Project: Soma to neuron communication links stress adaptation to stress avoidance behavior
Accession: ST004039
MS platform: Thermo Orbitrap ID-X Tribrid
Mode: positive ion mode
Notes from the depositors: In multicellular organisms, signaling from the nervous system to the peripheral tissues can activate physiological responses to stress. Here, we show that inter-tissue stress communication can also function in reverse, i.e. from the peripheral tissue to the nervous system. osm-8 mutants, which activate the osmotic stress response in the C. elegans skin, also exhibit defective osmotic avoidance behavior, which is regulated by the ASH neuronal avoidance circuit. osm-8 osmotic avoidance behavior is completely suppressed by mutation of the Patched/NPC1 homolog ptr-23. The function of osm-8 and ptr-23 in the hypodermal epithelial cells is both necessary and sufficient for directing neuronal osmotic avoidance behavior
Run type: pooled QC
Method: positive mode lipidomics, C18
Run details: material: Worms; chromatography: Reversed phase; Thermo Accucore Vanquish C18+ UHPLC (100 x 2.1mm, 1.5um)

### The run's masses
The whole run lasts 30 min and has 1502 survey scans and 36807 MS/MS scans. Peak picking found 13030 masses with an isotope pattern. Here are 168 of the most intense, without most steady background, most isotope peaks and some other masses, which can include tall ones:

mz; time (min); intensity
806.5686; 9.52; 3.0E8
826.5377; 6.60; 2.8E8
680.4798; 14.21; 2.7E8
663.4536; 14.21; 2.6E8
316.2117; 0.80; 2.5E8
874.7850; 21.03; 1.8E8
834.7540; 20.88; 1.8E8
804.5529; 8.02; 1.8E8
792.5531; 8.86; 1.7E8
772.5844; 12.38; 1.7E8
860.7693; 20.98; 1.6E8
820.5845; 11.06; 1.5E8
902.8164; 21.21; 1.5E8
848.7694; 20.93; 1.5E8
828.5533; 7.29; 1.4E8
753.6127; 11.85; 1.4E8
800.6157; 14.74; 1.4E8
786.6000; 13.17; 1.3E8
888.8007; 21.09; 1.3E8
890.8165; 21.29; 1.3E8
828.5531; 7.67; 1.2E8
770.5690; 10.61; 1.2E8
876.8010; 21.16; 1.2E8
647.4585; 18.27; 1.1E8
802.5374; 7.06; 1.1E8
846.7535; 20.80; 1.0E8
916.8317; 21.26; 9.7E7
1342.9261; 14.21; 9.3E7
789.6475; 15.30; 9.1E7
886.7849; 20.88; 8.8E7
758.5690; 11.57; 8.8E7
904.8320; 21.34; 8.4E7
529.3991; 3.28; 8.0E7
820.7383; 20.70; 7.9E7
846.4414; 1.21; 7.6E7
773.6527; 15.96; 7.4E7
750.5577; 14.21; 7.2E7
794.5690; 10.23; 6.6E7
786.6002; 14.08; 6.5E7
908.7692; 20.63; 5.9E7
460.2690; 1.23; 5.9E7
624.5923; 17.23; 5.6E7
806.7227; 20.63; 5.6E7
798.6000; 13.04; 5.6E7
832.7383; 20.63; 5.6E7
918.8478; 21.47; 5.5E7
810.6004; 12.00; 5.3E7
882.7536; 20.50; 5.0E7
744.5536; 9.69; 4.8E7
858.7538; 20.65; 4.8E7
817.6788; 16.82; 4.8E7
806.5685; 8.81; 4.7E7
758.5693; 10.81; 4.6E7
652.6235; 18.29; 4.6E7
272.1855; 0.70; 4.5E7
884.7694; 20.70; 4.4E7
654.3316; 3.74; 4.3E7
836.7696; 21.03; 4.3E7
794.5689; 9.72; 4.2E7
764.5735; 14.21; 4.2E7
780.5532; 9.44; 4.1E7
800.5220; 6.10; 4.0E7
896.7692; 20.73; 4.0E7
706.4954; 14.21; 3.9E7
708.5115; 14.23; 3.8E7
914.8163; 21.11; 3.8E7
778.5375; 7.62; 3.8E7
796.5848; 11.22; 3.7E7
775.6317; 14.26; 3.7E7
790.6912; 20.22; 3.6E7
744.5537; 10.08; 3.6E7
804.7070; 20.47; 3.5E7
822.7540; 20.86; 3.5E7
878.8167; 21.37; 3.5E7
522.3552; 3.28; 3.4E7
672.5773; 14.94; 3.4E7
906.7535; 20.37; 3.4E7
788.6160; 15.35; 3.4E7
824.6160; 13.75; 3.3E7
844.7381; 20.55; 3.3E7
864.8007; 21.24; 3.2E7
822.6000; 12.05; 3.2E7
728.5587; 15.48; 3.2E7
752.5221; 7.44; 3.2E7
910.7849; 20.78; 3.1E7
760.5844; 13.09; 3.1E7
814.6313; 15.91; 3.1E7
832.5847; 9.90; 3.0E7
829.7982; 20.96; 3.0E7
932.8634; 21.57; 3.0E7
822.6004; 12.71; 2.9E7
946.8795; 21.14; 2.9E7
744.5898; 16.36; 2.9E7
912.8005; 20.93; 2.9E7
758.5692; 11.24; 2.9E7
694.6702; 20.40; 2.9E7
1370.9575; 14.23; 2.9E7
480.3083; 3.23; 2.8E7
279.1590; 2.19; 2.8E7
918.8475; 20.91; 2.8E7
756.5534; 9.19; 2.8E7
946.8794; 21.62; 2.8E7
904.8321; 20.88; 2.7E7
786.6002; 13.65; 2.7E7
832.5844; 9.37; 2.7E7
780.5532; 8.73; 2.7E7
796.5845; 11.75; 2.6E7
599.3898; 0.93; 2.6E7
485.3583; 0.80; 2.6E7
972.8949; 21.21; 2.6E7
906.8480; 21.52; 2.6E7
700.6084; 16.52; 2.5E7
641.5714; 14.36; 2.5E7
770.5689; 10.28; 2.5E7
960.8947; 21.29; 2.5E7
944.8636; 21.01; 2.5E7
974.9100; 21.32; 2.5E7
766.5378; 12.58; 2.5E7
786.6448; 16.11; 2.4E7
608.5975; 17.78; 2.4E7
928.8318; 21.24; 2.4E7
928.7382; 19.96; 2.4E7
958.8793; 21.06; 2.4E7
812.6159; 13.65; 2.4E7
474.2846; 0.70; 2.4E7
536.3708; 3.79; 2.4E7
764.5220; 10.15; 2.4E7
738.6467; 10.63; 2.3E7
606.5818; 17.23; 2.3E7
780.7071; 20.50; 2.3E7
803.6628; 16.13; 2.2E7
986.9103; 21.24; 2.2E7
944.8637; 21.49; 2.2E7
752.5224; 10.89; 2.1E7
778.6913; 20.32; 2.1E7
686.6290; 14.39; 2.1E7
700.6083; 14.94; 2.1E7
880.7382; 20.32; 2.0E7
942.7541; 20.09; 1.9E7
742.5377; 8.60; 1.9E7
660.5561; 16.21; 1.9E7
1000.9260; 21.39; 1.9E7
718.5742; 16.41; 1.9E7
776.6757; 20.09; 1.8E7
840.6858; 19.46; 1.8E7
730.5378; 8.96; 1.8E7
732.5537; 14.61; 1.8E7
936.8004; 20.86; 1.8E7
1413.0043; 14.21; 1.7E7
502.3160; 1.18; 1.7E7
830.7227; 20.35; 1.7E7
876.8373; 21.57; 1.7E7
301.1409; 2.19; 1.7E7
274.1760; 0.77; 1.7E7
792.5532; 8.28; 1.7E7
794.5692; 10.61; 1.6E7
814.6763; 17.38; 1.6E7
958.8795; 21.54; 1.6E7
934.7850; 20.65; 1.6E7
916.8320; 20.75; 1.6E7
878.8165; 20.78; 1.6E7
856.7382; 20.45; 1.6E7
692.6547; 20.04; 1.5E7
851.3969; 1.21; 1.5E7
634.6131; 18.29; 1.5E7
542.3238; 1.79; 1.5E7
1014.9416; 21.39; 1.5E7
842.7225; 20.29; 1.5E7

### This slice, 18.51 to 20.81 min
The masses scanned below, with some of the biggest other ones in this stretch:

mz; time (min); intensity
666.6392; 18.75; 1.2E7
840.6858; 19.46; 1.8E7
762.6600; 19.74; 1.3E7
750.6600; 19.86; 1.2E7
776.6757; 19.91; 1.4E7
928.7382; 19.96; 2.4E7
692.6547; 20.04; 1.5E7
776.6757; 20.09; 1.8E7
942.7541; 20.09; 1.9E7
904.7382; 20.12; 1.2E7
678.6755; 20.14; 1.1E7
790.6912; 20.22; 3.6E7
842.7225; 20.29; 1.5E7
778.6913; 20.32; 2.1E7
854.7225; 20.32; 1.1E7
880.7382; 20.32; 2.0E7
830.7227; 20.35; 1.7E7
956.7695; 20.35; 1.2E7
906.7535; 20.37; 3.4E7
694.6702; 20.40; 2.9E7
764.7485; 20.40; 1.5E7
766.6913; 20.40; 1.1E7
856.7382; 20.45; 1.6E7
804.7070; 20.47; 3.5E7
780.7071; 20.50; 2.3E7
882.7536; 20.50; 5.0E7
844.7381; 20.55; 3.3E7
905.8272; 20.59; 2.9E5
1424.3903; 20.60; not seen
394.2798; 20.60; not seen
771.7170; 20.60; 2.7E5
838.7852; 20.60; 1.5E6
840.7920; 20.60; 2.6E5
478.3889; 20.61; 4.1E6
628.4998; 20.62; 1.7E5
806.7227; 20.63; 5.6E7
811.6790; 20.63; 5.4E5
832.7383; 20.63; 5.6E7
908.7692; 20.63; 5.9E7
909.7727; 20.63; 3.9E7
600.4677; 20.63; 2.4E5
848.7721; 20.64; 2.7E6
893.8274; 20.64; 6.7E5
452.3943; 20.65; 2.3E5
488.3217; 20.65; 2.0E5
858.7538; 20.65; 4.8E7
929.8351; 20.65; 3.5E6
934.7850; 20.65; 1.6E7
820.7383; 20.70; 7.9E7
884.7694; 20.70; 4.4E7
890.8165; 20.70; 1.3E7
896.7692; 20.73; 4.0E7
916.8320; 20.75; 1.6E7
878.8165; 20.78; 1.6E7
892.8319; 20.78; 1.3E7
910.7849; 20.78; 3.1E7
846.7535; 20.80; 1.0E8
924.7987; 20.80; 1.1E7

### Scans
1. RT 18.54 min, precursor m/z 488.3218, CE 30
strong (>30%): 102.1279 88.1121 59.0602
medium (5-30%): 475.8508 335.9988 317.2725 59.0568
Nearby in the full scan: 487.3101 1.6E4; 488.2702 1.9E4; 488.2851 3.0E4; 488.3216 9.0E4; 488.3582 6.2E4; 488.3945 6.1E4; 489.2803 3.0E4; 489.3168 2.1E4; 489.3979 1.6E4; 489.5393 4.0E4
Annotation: Low-mass fragments fit 102.1279 C6H16N+, 88.1121 C5H14N+, 59.0602 C2H7N2+. The spectrum may be mixed.

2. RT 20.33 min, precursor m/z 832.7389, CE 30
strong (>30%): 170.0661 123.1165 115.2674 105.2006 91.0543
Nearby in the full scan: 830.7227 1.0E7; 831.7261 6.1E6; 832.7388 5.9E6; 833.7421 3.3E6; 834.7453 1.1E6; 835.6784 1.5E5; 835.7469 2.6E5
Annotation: Ion formula C52H98NO6+; adduct and structure open. Likely class: Glycerolipids.
Annotated peaks:
  170.0661 C4H12NO6+
  123.1165 C9H15+
  91.0543 C7H7+

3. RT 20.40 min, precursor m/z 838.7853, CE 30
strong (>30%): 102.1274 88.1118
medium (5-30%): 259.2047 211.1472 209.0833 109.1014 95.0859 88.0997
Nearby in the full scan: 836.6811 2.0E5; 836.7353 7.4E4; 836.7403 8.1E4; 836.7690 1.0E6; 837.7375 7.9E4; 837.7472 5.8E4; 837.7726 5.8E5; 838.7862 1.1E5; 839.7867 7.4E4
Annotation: Ion formula probably C52H104NO6+.
Annotated peaks:
  259.2047 C18H27O+
  211.1472 C16H19+
  109.1014 C8H13+
  95.0859 C7H11+

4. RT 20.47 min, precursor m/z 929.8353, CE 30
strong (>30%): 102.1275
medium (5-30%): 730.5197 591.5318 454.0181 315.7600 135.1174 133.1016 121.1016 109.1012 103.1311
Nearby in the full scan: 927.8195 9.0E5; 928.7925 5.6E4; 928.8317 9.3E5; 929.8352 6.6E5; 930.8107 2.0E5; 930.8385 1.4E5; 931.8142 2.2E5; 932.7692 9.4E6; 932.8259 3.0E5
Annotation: Ion formula probably C59H110NO6+. The selected precursor is its M+1 isotope peak.

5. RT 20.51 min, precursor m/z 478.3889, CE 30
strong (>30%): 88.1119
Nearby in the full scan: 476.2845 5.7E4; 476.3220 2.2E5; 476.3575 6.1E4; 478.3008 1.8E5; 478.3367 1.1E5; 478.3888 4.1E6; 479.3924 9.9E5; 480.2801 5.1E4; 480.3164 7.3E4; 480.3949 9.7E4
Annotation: Ion formula C29H52NO4+; adduct and structure open.
Annotated peaks:
  88.1119 C5H14N+

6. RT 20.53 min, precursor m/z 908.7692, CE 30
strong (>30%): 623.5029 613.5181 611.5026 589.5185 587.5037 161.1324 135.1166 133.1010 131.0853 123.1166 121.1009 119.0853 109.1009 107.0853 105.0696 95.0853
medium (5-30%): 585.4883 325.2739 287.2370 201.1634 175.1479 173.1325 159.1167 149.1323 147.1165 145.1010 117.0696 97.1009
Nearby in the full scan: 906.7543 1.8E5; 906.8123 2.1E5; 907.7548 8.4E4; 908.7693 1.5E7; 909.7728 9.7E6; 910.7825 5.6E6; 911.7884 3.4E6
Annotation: Level 3: TG 55:7 | C58H98O6 | [M+NH4]+. Only the total of carbons and double bonds is known.
Annotated peaks:
  623.5029 C41H67O4+
  613.5181 C40H69O4+
  611.5026 C40H67O4+
  589.5185 C38H69O4+
  587.5037 C38H67O4+
  585.4883 C38H65O4+
  325.2739 C20H37O3+
  287.2370 C20H31O+
  201.1634 C15H21+
  175.1479 C13H19+
  173.1325 C13H17+
  161.1324 C12H17+
  159.1167 C12H15+
  149.1323 C11H17+
  147.1165 C11H15+
  145.1010 C11H13+
  135.1166 C10H15+
  133.1010 C10H13+
  131.0853 C10H11+
  123.1166 C9H15+
  121.1009 C9H13+
  119.0853 C9H11+
  117.0696 C9H9+
  109.1009 C8H13+
  107.0853 C8H11+
  105.0696 C8H9+
  97.1009 C7H13+
  95.0853 C7H11+

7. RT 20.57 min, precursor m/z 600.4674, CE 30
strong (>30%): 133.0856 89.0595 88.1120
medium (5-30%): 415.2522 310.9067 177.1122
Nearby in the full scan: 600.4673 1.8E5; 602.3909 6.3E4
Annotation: Ion formula C30H66NO10+; adduct and structure open. Likely class: Organooxygen compounds.
Annotated peaks:
  415.2522 C18H39O10+
  177.1122 C8H17O4+
  133.0856 C6H13O3+
  89.0595 C4H9O2+

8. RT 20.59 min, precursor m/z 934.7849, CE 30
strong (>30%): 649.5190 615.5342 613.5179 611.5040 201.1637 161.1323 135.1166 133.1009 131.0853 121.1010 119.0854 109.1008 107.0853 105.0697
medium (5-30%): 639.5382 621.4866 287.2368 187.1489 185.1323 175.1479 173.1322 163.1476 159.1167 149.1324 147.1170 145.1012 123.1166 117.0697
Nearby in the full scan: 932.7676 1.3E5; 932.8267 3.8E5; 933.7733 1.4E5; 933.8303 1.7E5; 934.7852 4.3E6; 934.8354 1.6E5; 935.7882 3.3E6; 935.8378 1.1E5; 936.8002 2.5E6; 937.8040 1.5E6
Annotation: triacylglycerol; TG 57:8; C60H100O6; [M+NH4]+.
Annotated peaks:
  649.5190 C43H69O4+
  621.4866 C41H65O4+
  615.5342 C40H71O4+
  613.5179 C40H69O4+
  611.5040 C40H67O4+
  287.2368 C20H31O+
  201.1637 C15H21+
  185.1323 C14H17+
  175.1479 C13H19+
  173.1322 C13H17+
  163.1476 C12H19+
  161.1323 C12H17+
  159.1167 C12H15+
  149.1324 C11H17+
  147.1170 C11H15+
  145.1012 C11H13+
  135.1166 C10H15+
  133.1009 C10H13+
  131.0853 C10H11+
  123.1166 C9H15+
  121.1010 C9H13+
  119.0854 C9H11+
  117.0697 C9H9+
  109.1008 C8H13+
  107.0853 C8H11+
  105.0697 C8H9+

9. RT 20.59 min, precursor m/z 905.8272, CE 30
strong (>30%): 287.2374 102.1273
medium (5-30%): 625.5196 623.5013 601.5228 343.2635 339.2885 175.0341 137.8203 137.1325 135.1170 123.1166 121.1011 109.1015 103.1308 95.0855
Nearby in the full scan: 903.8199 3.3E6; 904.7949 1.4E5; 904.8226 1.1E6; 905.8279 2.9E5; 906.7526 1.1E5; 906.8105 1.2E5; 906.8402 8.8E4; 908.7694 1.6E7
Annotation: Ion formula C56H109N2O6+; adduct and structure open. Another ion of the same compound would help confirm this.
Annotated peaks:
  343.2635 C23H35O2+
  339.2885 C21H39O3+
  287.2374 C20H31O+
  175.0341 C5H7N2O5+
  137.1325 C10H17+
  135.1170 C10H15+
  123.1166 C9H15+
  121.1011 C9H13+
  109.1015 C8H13+
  102.1273 C6H16N+
  95.0855 C7H11+

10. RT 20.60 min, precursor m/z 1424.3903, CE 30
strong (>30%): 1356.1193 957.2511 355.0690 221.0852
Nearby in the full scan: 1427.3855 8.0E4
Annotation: Reads as siloxane background ion. A better scan would help confirm this.

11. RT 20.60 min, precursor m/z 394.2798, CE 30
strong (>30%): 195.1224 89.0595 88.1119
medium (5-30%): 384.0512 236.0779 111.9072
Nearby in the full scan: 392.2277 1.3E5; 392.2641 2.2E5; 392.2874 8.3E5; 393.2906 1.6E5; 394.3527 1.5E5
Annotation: Ion formula probably C19H40NO7+.
Annotated peaks:
  195.1224 C8H19O5+
  89.0595 C4H9O2+
  88.1119 C5H14N+

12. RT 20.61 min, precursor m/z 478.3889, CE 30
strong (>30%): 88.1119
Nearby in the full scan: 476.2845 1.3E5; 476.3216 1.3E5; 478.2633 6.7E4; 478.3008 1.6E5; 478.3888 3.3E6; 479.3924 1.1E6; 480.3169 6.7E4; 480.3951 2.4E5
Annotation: Ion formula C29H52NO4+; adduct and structure open. Likely class: Steroids and steroid derivatives.
Annotated peaks:
  88.1119 C5H14N+

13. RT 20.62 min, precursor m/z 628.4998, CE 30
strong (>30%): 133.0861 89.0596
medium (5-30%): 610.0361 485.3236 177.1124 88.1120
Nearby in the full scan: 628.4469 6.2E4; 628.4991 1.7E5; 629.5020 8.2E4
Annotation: Ion formula C32H70NO10+; adduct and structure open.
Annotated peaks:
  177.1124 C8H17O4+
  133.0861 C6H13O3+
  89.0596 C4H9O2+

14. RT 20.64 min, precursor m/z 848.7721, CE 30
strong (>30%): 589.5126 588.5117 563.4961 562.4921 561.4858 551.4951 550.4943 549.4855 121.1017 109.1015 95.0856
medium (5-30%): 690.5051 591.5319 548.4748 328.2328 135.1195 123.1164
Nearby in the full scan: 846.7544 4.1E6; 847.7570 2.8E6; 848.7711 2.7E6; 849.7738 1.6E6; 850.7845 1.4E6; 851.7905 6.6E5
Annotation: Level 3: TG 50:2 | C53H98O6 | [M+NH4]+.
Annotated peaks:
  591.5319 C38H71O4+
  588.5117 C38H68O4+•
  561.4858 C36H65O4+
  549.4855 C35H65O4+
  123.1164 C9H15+
  121.1017 C9H13+
  109.1015 C8H13+
  95.0856 C7H11+

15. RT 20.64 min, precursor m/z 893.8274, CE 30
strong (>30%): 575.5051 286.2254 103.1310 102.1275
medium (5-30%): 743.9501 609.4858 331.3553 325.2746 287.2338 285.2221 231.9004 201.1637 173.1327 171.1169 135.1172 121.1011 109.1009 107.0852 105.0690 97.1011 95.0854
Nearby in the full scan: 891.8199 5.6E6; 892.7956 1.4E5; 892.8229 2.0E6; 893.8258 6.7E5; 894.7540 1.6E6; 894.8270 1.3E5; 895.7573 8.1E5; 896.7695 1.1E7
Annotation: Ion formula C55H109N2O6+; adduct and structure open. Another ion of the same compound would help confirm this.
Annotated peaks:
  201.1637 C15H21+
  173.1327 C13H17+
  171.1169 C13H15+
  135.1172 C10H15+
  121.1011 C9H13+
  109.1009 C8H13+
  107.0852 C8H11+
  105.0690 C8H9+
  102.1275 C6H16N+
  97.1011 C7H13+
  95.0854 C7H11+

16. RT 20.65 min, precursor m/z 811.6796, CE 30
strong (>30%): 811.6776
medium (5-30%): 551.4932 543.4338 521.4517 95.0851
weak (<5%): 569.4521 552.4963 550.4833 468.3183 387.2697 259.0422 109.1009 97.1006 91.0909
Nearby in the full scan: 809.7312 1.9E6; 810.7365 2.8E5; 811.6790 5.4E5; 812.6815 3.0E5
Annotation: Ion formula probably C50H92NaO6+. A better scan would help confirm this.

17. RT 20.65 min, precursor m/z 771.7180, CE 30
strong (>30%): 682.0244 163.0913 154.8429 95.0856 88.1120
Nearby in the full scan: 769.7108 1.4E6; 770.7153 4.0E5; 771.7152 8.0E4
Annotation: Ion formula probably C46H95N2O6+. Another ion of the same compound would help confirm this.
Annotated peaks:
  95.0856 C7H11+
  88.1120 C5H14N+

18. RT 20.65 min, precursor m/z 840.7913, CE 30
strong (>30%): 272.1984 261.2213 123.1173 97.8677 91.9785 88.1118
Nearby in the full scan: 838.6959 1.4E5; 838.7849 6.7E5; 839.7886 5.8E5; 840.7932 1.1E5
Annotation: Ion formula probably C52H104NO6+. The selected precursor is its M+2 isotope peak.

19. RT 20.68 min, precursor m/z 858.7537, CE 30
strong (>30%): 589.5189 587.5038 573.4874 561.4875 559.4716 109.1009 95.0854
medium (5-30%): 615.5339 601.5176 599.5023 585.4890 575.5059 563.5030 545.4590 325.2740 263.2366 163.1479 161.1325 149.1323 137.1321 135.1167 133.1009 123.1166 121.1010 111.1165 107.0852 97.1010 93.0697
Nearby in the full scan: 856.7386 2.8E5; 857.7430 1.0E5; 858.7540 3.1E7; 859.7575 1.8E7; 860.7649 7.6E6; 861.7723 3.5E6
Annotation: Level 3: TG 51:4 | C54H96O6 | [M+NH4]+.
Annotated peaks:
  615.5339 C40H71O4+
  601.5176 C39H69O4+
  599.5023 C39H67O4+
  589.5189 C38H69O4+
  587.5038 C38H67O4+
  573.4874 C37H65O4+
  563.5030 C36H67O4+
  561.4875 C36H65O4+
  559.4716 C36H63O4+
  325.2740 C20H37O3+
  263.2366 C18H31O+
  163.1479 C12H19+
  161.1325 C12H17+
  149.1323 C11H17+
  137.1321 C10H17+
  135.1167 C10H15+
  133.1009 C10H13+
  123.1166 C9H15+
  121.1010 C9H13+
  111.1165 C8H15+
  109.1009 C8H13+
  107.0852 C8H11+
  97.1010 C7H13+
  95.0854 C7H11+
  93.0697 C7H9+

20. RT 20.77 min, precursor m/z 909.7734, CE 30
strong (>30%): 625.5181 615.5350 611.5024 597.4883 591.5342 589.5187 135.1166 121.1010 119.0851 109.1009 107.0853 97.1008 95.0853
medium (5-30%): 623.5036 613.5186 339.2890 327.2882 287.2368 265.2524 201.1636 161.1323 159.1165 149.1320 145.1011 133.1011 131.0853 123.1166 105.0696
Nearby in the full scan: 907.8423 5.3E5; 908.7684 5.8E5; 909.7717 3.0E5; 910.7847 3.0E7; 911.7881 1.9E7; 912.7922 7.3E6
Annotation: Ion formula probably C58H102NO6+.

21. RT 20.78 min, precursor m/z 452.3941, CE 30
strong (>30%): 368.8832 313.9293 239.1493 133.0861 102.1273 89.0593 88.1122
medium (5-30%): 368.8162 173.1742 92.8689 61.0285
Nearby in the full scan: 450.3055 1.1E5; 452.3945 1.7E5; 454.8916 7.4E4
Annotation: Ion formula probably C24H54NO6+. Likely class: Organooxygen compounds.
Annotated peaks:
  239.1493 C10H23O6+
  61.0285 C2H5O2+

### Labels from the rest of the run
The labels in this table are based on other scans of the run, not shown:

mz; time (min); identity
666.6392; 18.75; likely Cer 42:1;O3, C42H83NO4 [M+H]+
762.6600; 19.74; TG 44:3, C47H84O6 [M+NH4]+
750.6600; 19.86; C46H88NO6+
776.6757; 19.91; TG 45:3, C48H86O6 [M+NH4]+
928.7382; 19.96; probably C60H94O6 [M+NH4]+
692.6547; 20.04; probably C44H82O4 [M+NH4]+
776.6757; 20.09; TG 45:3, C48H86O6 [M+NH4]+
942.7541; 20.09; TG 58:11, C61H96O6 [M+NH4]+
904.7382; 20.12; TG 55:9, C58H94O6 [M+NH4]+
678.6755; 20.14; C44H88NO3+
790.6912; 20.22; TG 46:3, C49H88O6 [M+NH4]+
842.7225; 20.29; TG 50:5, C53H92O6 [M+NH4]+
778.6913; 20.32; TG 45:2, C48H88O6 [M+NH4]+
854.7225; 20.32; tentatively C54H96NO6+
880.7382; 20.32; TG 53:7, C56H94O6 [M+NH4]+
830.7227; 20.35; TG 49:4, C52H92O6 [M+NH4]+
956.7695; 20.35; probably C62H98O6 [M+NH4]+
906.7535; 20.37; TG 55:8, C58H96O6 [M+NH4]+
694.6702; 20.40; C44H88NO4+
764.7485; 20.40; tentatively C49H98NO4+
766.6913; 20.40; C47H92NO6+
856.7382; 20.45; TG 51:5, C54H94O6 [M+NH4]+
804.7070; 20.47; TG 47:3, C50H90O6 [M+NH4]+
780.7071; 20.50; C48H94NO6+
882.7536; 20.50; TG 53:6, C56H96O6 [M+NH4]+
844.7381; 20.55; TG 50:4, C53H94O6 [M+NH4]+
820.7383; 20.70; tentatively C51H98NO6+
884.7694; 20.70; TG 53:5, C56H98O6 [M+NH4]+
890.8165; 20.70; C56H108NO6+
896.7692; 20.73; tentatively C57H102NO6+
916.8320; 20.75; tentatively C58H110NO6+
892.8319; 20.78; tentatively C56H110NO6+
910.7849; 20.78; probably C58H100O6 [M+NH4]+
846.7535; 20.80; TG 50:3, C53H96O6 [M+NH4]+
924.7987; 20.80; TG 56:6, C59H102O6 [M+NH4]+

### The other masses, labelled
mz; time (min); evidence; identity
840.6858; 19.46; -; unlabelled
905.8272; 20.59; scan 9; probably C56H109N2O6+
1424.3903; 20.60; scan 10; probably a siloxane background ion (not in the survey scan, so doubtful)
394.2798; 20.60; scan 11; tentatively C19H40NO7+ (not in the survey scan, so doubtful)
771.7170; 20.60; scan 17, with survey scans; probably an isotope peak of 768.7070, and not the ion that its scan alone suggests
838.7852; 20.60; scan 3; tentatively C52H104NO6+
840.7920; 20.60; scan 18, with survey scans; probably an isotope peak of 838.7852
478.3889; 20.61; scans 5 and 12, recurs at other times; C29H52NO4+ (perhaps background, or a peak's tail)
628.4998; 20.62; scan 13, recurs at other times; C32H70NO10+ (perhaps background, or a peak's tail)
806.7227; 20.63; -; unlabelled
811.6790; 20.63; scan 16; tentatively C50H92NaO6+
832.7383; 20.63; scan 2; C52H98NO6+
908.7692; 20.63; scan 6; TG 55:7, C58H98O6 [M+NH4]+
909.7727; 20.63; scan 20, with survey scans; probably an isotope peak of 908.7692
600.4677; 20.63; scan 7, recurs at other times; C30H66NO10+ (perhaps background, or a peak's tail)
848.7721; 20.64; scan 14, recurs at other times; TG 50:2, C53H98O6 [M+NH4]+ (perhaps background, or a peak's tail)
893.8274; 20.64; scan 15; probably C55H109N2O6+
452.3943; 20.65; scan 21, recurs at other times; tentatively C24H54NO6+ (perhaps background, or a peak's tail)
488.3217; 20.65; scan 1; unlabelled
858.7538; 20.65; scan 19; TG 51:4, C54H96O6 [M+NH4]+
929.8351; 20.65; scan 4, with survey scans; probably an isotope peak of 928.8319
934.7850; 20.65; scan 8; TG 57:8, C60H100O6 [M+NH4]+
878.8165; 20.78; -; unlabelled